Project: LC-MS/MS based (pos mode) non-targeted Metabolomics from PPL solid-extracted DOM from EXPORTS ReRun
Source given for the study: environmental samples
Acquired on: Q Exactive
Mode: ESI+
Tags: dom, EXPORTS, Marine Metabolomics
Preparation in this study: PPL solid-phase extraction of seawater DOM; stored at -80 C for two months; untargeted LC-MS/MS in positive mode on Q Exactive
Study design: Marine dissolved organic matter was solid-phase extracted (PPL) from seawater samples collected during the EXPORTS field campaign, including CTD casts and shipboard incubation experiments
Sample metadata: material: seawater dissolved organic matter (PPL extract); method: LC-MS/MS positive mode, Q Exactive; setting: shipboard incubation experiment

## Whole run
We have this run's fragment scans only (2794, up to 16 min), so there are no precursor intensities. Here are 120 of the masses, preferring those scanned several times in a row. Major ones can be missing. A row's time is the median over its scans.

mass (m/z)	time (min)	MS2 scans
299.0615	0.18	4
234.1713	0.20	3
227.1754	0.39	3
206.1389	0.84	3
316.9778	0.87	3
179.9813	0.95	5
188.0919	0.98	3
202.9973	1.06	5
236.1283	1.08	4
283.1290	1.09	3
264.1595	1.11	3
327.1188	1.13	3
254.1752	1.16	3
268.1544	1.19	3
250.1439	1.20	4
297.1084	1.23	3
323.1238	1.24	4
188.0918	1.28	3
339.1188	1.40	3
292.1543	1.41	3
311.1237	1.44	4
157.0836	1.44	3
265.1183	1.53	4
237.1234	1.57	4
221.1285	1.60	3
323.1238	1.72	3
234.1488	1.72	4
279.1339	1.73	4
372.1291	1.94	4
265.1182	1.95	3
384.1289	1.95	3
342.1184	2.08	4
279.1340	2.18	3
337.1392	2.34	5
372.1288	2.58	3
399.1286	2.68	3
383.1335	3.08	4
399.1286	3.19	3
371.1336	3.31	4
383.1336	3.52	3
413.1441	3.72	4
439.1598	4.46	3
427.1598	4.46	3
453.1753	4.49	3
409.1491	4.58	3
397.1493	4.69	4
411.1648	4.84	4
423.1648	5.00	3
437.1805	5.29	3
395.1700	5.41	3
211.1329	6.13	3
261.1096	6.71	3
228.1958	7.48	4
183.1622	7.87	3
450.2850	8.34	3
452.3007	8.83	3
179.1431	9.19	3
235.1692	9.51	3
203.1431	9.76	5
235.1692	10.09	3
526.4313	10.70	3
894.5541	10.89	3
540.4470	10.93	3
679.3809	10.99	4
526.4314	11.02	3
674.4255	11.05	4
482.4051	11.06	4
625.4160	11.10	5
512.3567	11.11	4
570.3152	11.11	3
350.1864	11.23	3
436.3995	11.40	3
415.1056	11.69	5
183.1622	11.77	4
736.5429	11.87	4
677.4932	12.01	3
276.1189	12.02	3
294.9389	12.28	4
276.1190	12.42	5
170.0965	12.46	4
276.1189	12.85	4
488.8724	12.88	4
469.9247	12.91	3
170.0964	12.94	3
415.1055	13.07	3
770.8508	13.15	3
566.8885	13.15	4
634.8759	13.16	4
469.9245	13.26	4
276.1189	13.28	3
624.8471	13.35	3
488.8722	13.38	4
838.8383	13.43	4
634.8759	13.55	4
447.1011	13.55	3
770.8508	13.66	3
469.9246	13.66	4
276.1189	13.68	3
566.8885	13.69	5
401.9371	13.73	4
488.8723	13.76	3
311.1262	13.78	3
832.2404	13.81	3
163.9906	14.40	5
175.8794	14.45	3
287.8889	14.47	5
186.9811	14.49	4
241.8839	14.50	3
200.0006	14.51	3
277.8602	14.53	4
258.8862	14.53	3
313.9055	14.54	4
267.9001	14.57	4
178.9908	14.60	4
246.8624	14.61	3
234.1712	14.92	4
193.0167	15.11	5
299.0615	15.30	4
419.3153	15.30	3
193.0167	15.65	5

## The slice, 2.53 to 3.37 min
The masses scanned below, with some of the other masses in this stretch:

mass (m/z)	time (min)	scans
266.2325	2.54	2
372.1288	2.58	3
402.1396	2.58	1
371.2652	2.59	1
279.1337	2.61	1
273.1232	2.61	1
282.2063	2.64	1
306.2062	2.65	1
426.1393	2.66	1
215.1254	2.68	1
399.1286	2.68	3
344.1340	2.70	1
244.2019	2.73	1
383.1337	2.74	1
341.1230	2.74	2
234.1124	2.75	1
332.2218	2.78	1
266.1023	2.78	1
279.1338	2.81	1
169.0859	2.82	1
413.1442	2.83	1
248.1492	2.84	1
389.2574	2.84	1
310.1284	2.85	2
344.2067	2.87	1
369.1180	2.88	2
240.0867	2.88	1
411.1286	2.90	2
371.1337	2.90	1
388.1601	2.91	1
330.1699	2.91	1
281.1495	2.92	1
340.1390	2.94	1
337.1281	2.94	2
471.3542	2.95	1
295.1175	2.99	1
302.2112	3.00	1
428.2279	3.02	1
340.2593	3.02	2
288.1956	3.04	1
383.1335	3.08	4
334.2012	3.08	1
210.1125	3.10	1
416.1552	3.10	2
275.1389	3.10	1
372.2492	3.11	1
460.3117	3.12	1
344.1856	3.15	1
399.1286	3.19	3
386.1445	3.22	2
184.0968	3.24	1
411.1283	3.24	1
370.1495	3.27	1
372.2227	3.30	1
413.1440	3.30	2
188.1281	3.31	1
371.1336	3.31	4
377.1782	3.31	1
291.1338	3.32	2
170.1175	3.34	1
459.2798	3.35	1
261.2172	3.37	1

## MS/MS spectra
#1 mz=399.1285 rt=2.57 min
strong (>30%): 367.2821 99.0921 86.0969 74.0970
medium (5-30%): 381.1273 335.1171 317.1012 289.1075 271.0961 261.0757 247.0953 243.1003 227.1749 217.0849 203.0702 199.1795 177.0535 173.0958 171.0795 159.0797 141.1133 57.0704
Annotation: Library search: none. Formula: undetermined. Fragments with one fitting formula: 99.0921 C5H11N2+, 86.0969 C5H12N+, 74.0970 C4H12N+, 57.0704 C4H9+. Often a marker: 86.0969 (leucine or isoleucine immonium); isomers are possible.

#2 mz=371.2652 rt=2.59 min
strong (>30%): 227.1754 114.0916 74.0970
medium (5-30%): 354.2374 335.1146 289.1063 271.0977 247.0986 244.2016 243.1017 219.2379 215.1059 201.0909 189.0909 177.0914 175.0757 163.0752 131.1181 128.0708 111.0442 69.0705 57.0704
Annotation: Ion C18H35N4O4+, likely [M+H]+ of C18H34N4O4; structure open. Estimated probability 0.87.
Peak formulas, by exact mass:
57.0704: C4H9+
69.0705: C5H9+
74.0970: C4H12N+
111.0442: C6H7O2+
114.0916: C6H12NO+
128.0708: C6H10NO2+
131.1181: C6H15N2O+
163.0752: C10H11O2+
175.0757: C11H11O2+
177.0914: C11H13O2+
189.0909: C12H13O2+
201.0909: C13H13O2+
227.1754: C12H23N2O2+
244.2016: C12H26N3O2+

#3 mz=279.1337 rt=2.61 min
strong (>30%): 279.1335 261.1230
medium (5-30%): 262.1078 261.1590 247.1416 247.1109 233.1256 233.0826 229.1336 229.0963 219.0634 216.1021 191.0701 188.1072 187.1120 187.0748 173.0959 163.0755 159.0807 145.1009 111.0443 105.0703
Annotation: Tentative composition C14H19N2O4+. Estimated probability 0.64.
Peak formulas, by exact mass:
105.0703: C8H9+
111.0443: C6H7O2+
145.1009: C11H13+
159.0807: C11H11O+
163.0755: C10H11O2+
173.0959: C12H13O+
187.1120: C13H15O+
188.1072: C12H14NO+
191.0701: C11H11O3+
216.1021: C13H14NO2+
261.1230: C14H17N2O3+
262.1078: C14H16NO4+
279.1335: precursor

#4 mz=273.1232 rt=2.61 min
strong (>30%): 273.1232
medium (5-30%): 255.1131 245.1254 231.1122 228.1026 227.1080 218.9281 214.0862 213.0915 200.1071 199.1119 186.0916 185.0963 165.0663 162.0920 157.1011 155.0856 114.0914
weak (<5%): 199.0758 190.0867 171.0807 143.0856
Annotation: Tentative composition C15H17N2O3+. Estimated probability 0.86.
Peak formulas, by exact mass:
114.0914: C6H12NO+
143.0856: C11H11+
155.0856: C12H11+
157.1011: C12H13+
162.0920: C10H12NO+
165.0663: C8H9N2O2+
171.0807: C12H11O+
185.0963: C13H13O+
186.0916: C12H12NO+
190.0867: C11H12NO2+
199.0758: C13H11O2+
199.1119: C14H15O+
200.1071: C13H14NO+
213.0915: C14H13O2+
214.0862: C13H12NO2+
228.1026: C14H14NO2+
255.1131: C15H15N2O2+
273.1232: precursor

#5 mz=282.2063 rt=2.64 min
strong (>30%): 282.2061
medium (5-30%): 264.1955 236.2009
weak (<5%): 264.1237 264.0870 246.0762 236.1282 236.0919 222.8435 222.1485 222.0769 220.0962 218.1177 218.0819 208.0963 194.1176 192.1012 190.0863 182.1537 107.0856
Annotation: Composition C16H28NO3+; not identified further. Estimated probability 0.99.
Peak formulas, by exact mass:
182.1537: C11H20NO+
236.2009: C15H26NO+
264.1955: C16H26NO2+
282.2061: precursor

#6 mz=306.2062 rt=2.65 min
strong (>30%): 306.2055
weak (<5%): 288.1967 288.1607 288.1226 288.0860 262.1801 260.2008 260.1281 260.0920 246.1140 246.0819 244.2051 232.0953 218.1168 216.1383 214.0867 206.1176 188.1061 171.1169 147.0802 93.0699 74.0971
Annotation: Composition C18H28NO3+; not identified further. Estimated probability 0.98.
Peak formulas, by exact mass:
74.0971: C4H12N+
93.0699: C7H9+
147.0802: C10H11O+
171.1169: C13H15+
206.1176: C12H16NO2+
216.1383: C14H18NO+
260.2008: C17H26NO+
262.1801: C16H24NO2+
288.1967: C18H26NO2+
306.2055: precursor

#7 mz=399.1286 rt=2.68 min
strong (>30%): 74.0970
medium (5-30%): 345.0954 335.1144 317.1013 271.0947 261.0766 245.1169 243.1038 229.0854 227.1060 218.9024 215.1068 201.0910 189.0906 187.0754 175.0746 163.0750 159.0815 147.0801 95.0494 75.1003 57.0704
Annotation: Tentative composition C18H23O10+. A better scan would help confirm this. Some main peaks are unassigned, so the spectrum may be mixed.

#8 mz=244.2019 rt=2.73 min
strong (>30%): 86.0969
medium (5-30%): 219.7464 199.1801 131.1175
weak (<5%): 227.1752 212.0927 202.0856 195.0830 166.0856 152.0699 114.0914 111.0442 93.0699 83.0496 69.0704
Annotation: Ion C12H26N3O2+, likely [M+H]+ of C12H25N3O2; structure open. Estimated probability 0.94.
Peak formulas, by exact mass:
86.0969: C5H12N+
131.1175: C6H15N2O+
199.1801: C11H23N2O+

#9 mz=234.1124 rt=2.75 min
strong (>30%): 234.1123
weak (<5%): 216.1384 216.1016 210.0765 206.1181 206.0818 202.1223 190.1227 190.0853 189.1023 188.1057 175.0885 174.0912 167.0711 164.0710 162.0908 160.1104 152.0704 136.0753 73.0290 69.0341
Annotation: Composition C13H16NO3+; not identified further. Estimated probability 0.99.
Peak formulas, by exact mass:
69.0341: C4H5O+
73.0290: C3H5O2+
136.0753: C8H10NO+
152.0704: C8H10NO2+
162.0908: C10H12NO+
164.0710: C9H10NO2+
167.0711: C9H11O3+
174.0912: C11H12NO+
190.1227: C12H16NO+
206.0818: C11H12NO3+
206.1181: C12H16NO2+
216.1016: C13H14NO2+
234.1123: precursor

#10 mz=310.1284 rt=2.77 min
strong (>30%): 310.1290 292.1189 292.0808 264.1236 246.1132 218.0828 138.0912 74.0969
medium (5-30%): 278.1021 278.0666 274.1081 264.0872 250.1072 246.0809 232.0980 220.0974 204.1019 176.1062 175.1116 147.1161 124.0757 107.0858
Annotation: Ion C15H20NO6+, likely [M+H]+ of C15H19NO6; structure open. Estimated probability 0.78.
Peak formulas, by exact mass:
74.0969: C4H12N+
107.0858: C8H11+
124.0757: C7H10NO+
138.0912: C8H12NO+
175.1116: C12H15O+
204.1019: C12H14NO2+
220.0974: C12H14NO3+
232.0980: C13H14NO3+
246.1132: C14H16NO3+
250.1072: C13H16NO4+
264.0872: C13H14NO5+
264.1236: C14H18NO4+
274.1081: C15H16NO4+
278.1021: C14H16NO5+
292.1189: C15H18NO5+
310.1290: precursor

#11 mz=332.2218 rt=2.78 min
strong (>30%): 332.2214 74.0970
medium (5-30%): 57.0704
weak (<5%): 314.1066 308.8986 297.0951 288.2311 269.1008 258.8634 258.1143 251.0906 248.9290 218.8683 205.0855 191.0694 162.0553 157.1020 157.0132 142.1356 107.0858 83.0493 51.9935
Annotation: Composition C20H30NO3+; not identified further. Estimated probability 0.98.
Peak formulas, by exact mass:
57.0704: C4H9+
74.0970: C4H12N+
83.0493: C5H7O+
107.0858: C8H11+
157.1020: C12H13+
162.0553: C9H8NO2+
205.0855: C12H13O3+
332.2214: precursor

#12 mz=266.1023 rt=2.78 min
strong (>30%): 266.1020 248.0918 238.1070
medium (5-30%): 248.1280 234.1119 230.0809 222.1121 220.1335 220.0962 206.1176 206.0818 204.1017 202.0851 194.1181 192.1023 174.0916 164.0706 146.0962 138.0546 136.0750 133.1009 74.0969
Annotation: Composition C13H16NO5+; not identified further. Estimated probability 0.99.
Peak formulas, by exact mass:
133.1009: C10H13+
136.0750: C8H10NO+
138.0546: C7H8NO2+
146.0962: C10H12N+
164.0706: C9H10NO2+
174.0916: C11H12NO+
192.1023: C11H14NO2+
194.1181: C11H16NO2+
204.1017: C12H14NO2+
206.0818: C11H12NO3+
222.1121: C12H16NO3+
230.0809: C13H12NO3+
238.1070: C12H16NO4+
248.0918: C13H14NO4+
266.1020: precursor

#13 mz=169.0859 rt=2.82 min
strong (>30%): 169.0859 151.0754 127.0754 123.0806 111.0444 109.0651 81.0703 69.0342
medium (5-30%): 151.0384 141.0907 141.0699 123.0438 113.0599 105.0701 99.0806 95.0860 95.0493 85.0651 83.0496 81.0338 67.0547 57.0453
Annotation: Composition C9H13O3+; not identified further. Estimated probability 1.00.
Peak formulas, by exact mass:
67.0547: C5H7+
69.0342: C4H5O+
81.0338: C5H5O+
81.0703: C6H9+
83.0496: C5H7O+
85.0651: C5H9O+
95.0493: C6H7O+
95.0860: C7H11+
99.0806: C6H11O+
105.0701: C8H9+
109.0651: C7H9O+
111.0444: C6H7O2+
113.0599: C6H9O2+
123.0438: C7H7O2+
123.0806: C8H11O+
127.0754: C7H11O2+
141.0907: C8H13O2+
151.0754: C9H11O2+
169.0859: precursor
Possible structures for C9H12O3 [M+H]+ (probability):
3-methyl-2-(3-oxobutyl)-2H-furan-5-one, CC(=O)CCC1OC(=O)C=C1C 18%
Epoxyoxophorone, CC1(C)CC(=O)C2OC2(C)C1=O 4%
2-(3-oxobutyl)cyclopentane-1,3-dione, CC(=O)CCC1C(=O)CCC1=O 3%
CC(=O)CCC1=C(C)COC1=O (in silico) 3%
none of these 72%

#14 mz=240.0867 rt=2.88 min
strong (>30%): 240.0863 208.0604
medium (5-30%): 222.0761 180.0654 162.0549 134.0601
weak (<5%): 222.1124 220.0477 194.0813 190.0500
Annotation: Ion C11H14NO5+, likely [M+H]+ of C11H13NO5; structure open. Estimated probability 0.97.
Peak formulas, by exact mass:
134.0601: C8H8NO+
162.0549: C9H8NO2+
180.0654: C9H10NO3+
208.0604: C10H10NO4+
222.0761: C11H12NO4+
240.0863: precursor

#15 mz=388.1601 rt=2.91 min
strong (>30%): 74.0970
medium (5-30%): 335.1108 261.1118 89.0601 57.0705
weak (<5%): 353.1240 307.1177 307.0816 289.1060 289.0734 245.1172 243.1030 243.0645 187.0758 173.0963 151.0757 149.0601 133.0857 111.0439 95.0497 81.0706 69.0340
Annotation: Composition C17H26NO9+; not identified further. Estimated probability 0.95.
Peak formulas, by exact mass:
57.0705: C4H9+
89.0601: C4H9O2+
261.1118: C15H17O4+
307.0816: C15H15O7+
307.1177: C16H19O6+

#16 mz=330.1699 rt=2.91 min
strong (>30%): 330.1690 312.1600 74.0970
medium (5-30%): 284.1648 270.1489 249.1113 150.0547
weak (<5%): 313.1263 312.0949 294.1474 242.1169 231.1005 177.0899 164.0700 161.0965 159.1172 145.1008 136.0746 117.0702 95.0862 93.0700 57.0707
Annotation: Composition C19H24NO4+; not identified further. Estimated probability 1.00.
Peak formulas, by exact mass:
57.0707: C4H9+
74.0970: C4H12N+
93.0700: C7H9+
95.0862: C7H11+
117.0702: C9H9+
145.1008: C11H13+
150.0547: C8H8NO2+
159.1172: C12H15+
161.0965: C11H13O+
270.1489: C17H20NO2+
284.1648: C18H22NO2+
312.1600: C19H22NO3+
330.1690: precursor

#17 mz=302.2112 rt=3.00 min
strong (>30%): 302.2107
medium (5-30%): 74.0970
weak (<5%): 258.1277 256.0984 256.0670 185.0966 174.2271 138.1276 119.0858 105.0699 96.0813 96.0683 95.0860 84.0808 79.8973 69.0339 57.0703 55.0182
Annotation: Composition C19H28NO2+; not identified further. Estimated probability 0.97.
Peak formulas, by exact mass:
57.0703: C4H9+
74.0970: C4H12N+
138.1276: C9H16N+
302.2107: precursor

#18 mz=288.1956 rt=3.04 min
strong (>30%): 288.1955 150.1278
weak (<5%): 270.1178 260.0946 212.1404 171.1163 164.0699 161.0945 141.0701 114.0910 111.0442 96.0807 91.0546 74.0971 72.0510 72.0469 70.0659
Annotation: Composition C18H26NO2+; not identified further. Estimated probability 0.99.
Peak formulas, by exact mass:
74.0971: C4H12N+
150.1278: C10H16N+
288.1955: precursor

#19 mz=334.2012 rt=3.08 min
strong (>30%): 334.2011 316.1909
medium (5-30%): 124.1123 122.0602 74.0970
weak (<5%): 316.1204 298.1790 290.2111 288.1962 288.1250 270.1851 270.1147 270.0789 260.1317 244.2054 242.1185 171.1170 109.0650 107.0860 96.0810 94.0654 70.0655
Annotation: Ion C19H28NO4+, likely [M+H]+ of C19H27NO4; structure open. Estimated probability 0.75.
Peak formulas, by exact mass:
74.0970: C4H12N+
94.0654: C6H8N+
96.0810: C6H10N+
122.0602: C7H8NO+
124.1123: C8H14N+
316.1909: C19H26NO3+
334.2011: precursor

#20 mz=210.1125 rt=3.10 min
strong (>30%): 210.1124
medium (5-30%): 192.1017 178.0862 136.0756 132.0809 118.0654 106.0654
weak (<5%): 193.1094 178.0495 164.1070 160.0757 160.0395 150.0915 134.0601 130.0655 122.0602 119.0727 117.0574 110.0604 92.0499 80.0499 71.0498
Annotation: Ion C11H16NO3+, likely [M+H]+ of C11H15NO3; structure open. Estimated probability 0.73.
Peak formulas, by exact mass:
71.0498: C4H7O+
80.0499: C5H6N+
92.0499: C6H6N+
106.0654: C7H8N+
110.0604: C6H8NO+
117.0574: C8H7N+•
118.0654: C8H8N+
119.0727: C8H9N+•
122.0602: C7H8NO+
130.0655: C9H8N+
132.0809: C9H10N+
134.0601: C8H8NO+
136.0756: C8H10NO+
150.0915: C9H12NO+
160.0757: C10H10NO+
164.1070: C10H14NO+
178.0862: C10H12NO2+
192.1017: C11H14NO2+
210.1124: precursor
Possible structures for C11H15NO3 [M+H]+ (probability):
methyl 5-(1-oxidopyridin-1-ium-3-yl)pentanoate, COC(=O)CCCCc1ccc[n+]([O-])c1 30%
none of these 70%

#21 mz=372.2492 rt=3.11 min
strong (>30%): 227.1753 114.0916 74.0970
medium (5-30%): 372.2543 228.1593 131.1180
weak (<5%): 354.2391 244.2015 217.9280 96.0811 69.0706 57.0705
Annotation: Ion C18H34N3O5+, likely [M+H]+ of C18H33N3O5; structure open. Estimated probability 0.85.
Peak formulas, by exact mass:
74.0970: C4H12N+
114.0916: C6H12NO+
131.1180: C6H15N2O+
227.1753: C12H23N2O2+
228.1593: C12H22NO3+
354.2391: C18H32N3O4+
372.2543: precursor

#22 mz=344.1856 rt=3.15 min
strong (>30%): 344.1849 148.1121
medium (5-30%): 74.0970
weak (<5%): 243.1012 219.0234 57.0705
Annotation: Composition C20H26NO4+; not identified further. Estimated probability 1.00.
Peak formulas, by exact mass:
74.0970: C4H12N+
148.1121: C10H14N+
344.1849: precursor

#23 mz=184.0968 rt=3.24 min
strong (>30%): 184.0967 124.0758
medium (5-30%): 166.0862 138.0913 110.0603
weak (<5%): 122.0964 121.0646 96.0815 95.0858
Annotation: Ion C9H14NO3+, likely [M+H]+ of C9H13NO3; structure open. Estimated probability 0.91.
Peak formulas, by exact mass:
110.0603: C6H8NO+
124.0758: C7H10NO+
138.0913: C8H12NO+
166.0862: C9H12NO2+
184.0967: precursor
Possible structures for C9H13NO3 [M+H]+ (probability):
CC1(C)OC(=O)C2C(=O)NCCC21 7%
O=C(O)CC12CCCN1C(=O)CC2 (in silico) 4%
none of these 89%

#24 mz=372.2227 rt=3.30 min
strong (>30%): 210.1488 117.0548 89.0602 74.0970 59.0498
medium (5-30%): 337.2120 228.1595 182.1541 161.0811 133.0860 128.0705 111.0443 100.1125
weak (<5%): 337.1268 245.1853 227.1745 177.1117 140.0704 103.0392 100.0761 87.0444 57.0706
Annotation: Composition C15H34NO9+; not identified further. Estimated probability 0.99. Likely class: Carboxylic acids and derivatives.
Peak formulas, by exact mass:
57.0706: C4H9+
59.0498: C3H7O+
87.0444: C4H7O2+
89.0602: C4H9O2+
111.0443: C6H7O2+
117.0548: C5H9O3+
133.0860: C6H13O3+
161.0811: C7H13O4+
182.1541: C11H20NO+
210.1488: C12H20NO2+
228.1595: C12H22NO3+

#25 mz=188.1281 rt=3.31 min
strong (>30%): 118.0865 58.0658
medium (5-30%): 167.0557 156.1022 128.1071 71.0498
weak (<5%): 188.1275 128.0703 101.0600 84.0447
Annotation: Ion C9H18NO3+, likely [M+H]+ of C9H17NO3; structure open. Estimated probability 0.96.
Peak formulas, by exact mass:
58.0658: C3H8N+
71.0498: C4H7O+
118.0865: C5H12NO2+
128.1071: C7H14NO+
156.1022: C8H14NO2+
188.1275: precursor

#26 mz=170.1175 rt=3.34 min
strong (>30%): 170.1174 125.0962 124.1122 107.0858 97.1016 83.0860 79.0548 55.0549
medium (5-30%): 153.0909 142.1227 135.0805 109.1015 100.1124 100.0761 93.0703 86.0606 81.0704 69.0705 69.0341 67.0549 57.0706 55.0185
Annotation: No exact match. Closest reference: Azelaic acid, O=C(O)CCCCCCCC(=O)O ([M+H-H2O]+ 171.1016), shifted by -0.9840 (+HN -O). 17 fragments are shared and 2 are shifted. That gives C9H16NO2+. Treat the relationship as a lead only.
Peak formulas, by exact mass:
55.0185: C3H3O+
55.0549: C4H7+
67.0549: C5H7+
69.0341: C4H5O+
69.0705: C5H9+
79.0548: C6H7+
81.0704: C6H9+
83.0860: C6H11+
86.0606: C4H8NO+
93.0703: C7H9+
97.1016: C7H13+
100.1124: C6H14N+
107.0858: C8H11+
124.1122: C8H14N+
125.0962: C8H13O+
135.0805: C9H11O+
170.1174: precursor

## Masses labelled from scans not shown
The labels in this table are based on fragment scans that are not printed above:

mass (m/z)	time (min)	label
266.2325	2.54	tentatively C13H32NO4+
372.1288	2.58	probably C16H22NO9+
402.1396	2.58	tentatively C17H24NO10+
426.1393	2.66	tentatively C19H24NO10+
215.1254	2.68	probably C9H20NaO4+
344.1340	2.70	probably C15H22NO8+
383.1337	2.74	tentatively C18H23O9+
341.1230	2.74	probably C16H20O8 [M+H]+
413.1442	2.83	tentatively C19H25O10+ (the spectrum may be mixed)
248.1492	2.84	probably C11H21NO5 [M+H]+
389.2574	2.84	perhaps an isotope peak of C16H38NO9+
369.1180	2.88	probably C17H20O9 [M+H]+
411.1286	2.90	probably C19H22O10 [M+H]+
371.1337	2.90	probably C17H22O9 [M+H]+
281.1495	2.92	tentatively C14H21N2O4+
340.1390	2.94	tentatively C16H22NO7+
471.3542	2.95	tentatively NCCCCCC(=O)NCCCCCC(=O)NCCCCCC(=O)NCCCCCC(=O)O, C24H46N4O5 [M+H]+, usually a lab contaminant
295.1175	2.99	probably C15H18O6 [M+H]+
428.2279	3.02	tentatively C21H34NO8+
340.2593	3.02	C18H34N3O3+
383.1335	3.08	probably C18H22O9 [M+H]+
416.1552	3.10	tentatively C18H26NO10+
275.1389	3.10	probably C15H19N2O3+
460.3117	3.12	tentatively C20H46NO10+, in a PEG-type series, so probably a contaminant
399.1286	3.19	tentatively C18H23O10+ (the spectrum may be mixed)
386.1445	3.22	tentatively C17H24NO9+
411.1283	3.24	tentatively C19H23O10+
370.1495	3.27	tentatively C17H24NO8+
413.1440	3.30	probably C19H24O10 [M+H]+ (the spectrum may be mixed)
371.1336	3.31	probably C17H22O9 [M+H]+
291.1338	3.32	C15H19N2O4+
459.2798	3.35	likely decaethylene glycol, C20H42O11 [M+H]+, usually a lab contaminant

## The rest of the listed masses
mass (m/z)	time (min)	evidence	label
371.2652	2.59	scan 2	probably C18H34N4O4 [M+H]+
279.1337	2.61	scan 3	tentatively C14H19N2O4+
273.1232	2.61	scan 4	tentatively C15H17N2O3+
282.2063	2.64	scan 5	C16H28NO3+
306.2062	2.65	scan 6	C18H28NO3+
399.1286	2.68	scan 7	tentatively C18H23O10+ (the spectrum may be mixed)
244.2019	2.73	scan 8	probably C12H25N3O2 [M+H]+
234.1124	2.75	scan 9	C13H16NO3+
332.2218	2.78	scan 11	C20H30NO3+
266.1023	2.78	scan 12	C13H16NO5+
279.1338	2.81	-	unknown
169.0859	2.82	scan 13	C9H13O3+
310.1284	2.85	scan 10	probably C15H19NO6 [M+H]+
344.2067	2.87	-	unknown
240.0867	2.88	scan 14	probably C11H13NO5 [M+H]+
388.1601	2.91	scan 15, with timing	probably [M+NH4]+ of the molecule that gives 371.1337 (C17H22O9)
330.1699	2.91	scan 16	C19H24NO4+
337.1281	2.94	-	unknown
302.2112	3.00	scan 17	C19H28NO2+
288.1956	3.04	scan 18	C18H26NO2+
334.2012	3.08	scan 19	probably C19H27NO4 [M+H]+
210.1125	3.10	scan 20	probably C11H15NO3 [M+H]+
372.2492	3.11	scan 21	probably C18H33N3O5 [M+H]+
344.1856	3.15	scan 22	C20H26NO4+
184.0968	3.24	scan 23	probably C9H13NO3 [M+H]+
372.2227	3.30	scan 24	C15H34NO9+
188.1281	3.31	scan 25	probably C9H17NO3 [M+H]+
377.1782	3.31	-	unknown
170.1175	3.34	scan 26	C9H16NO2+
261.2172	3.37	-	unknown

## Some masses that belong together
- At 2.90 min, 2 masses probably come from one molecule, C17H22O9: 371.1337 [M+H]+ and 388.1601 [M+NH4]+.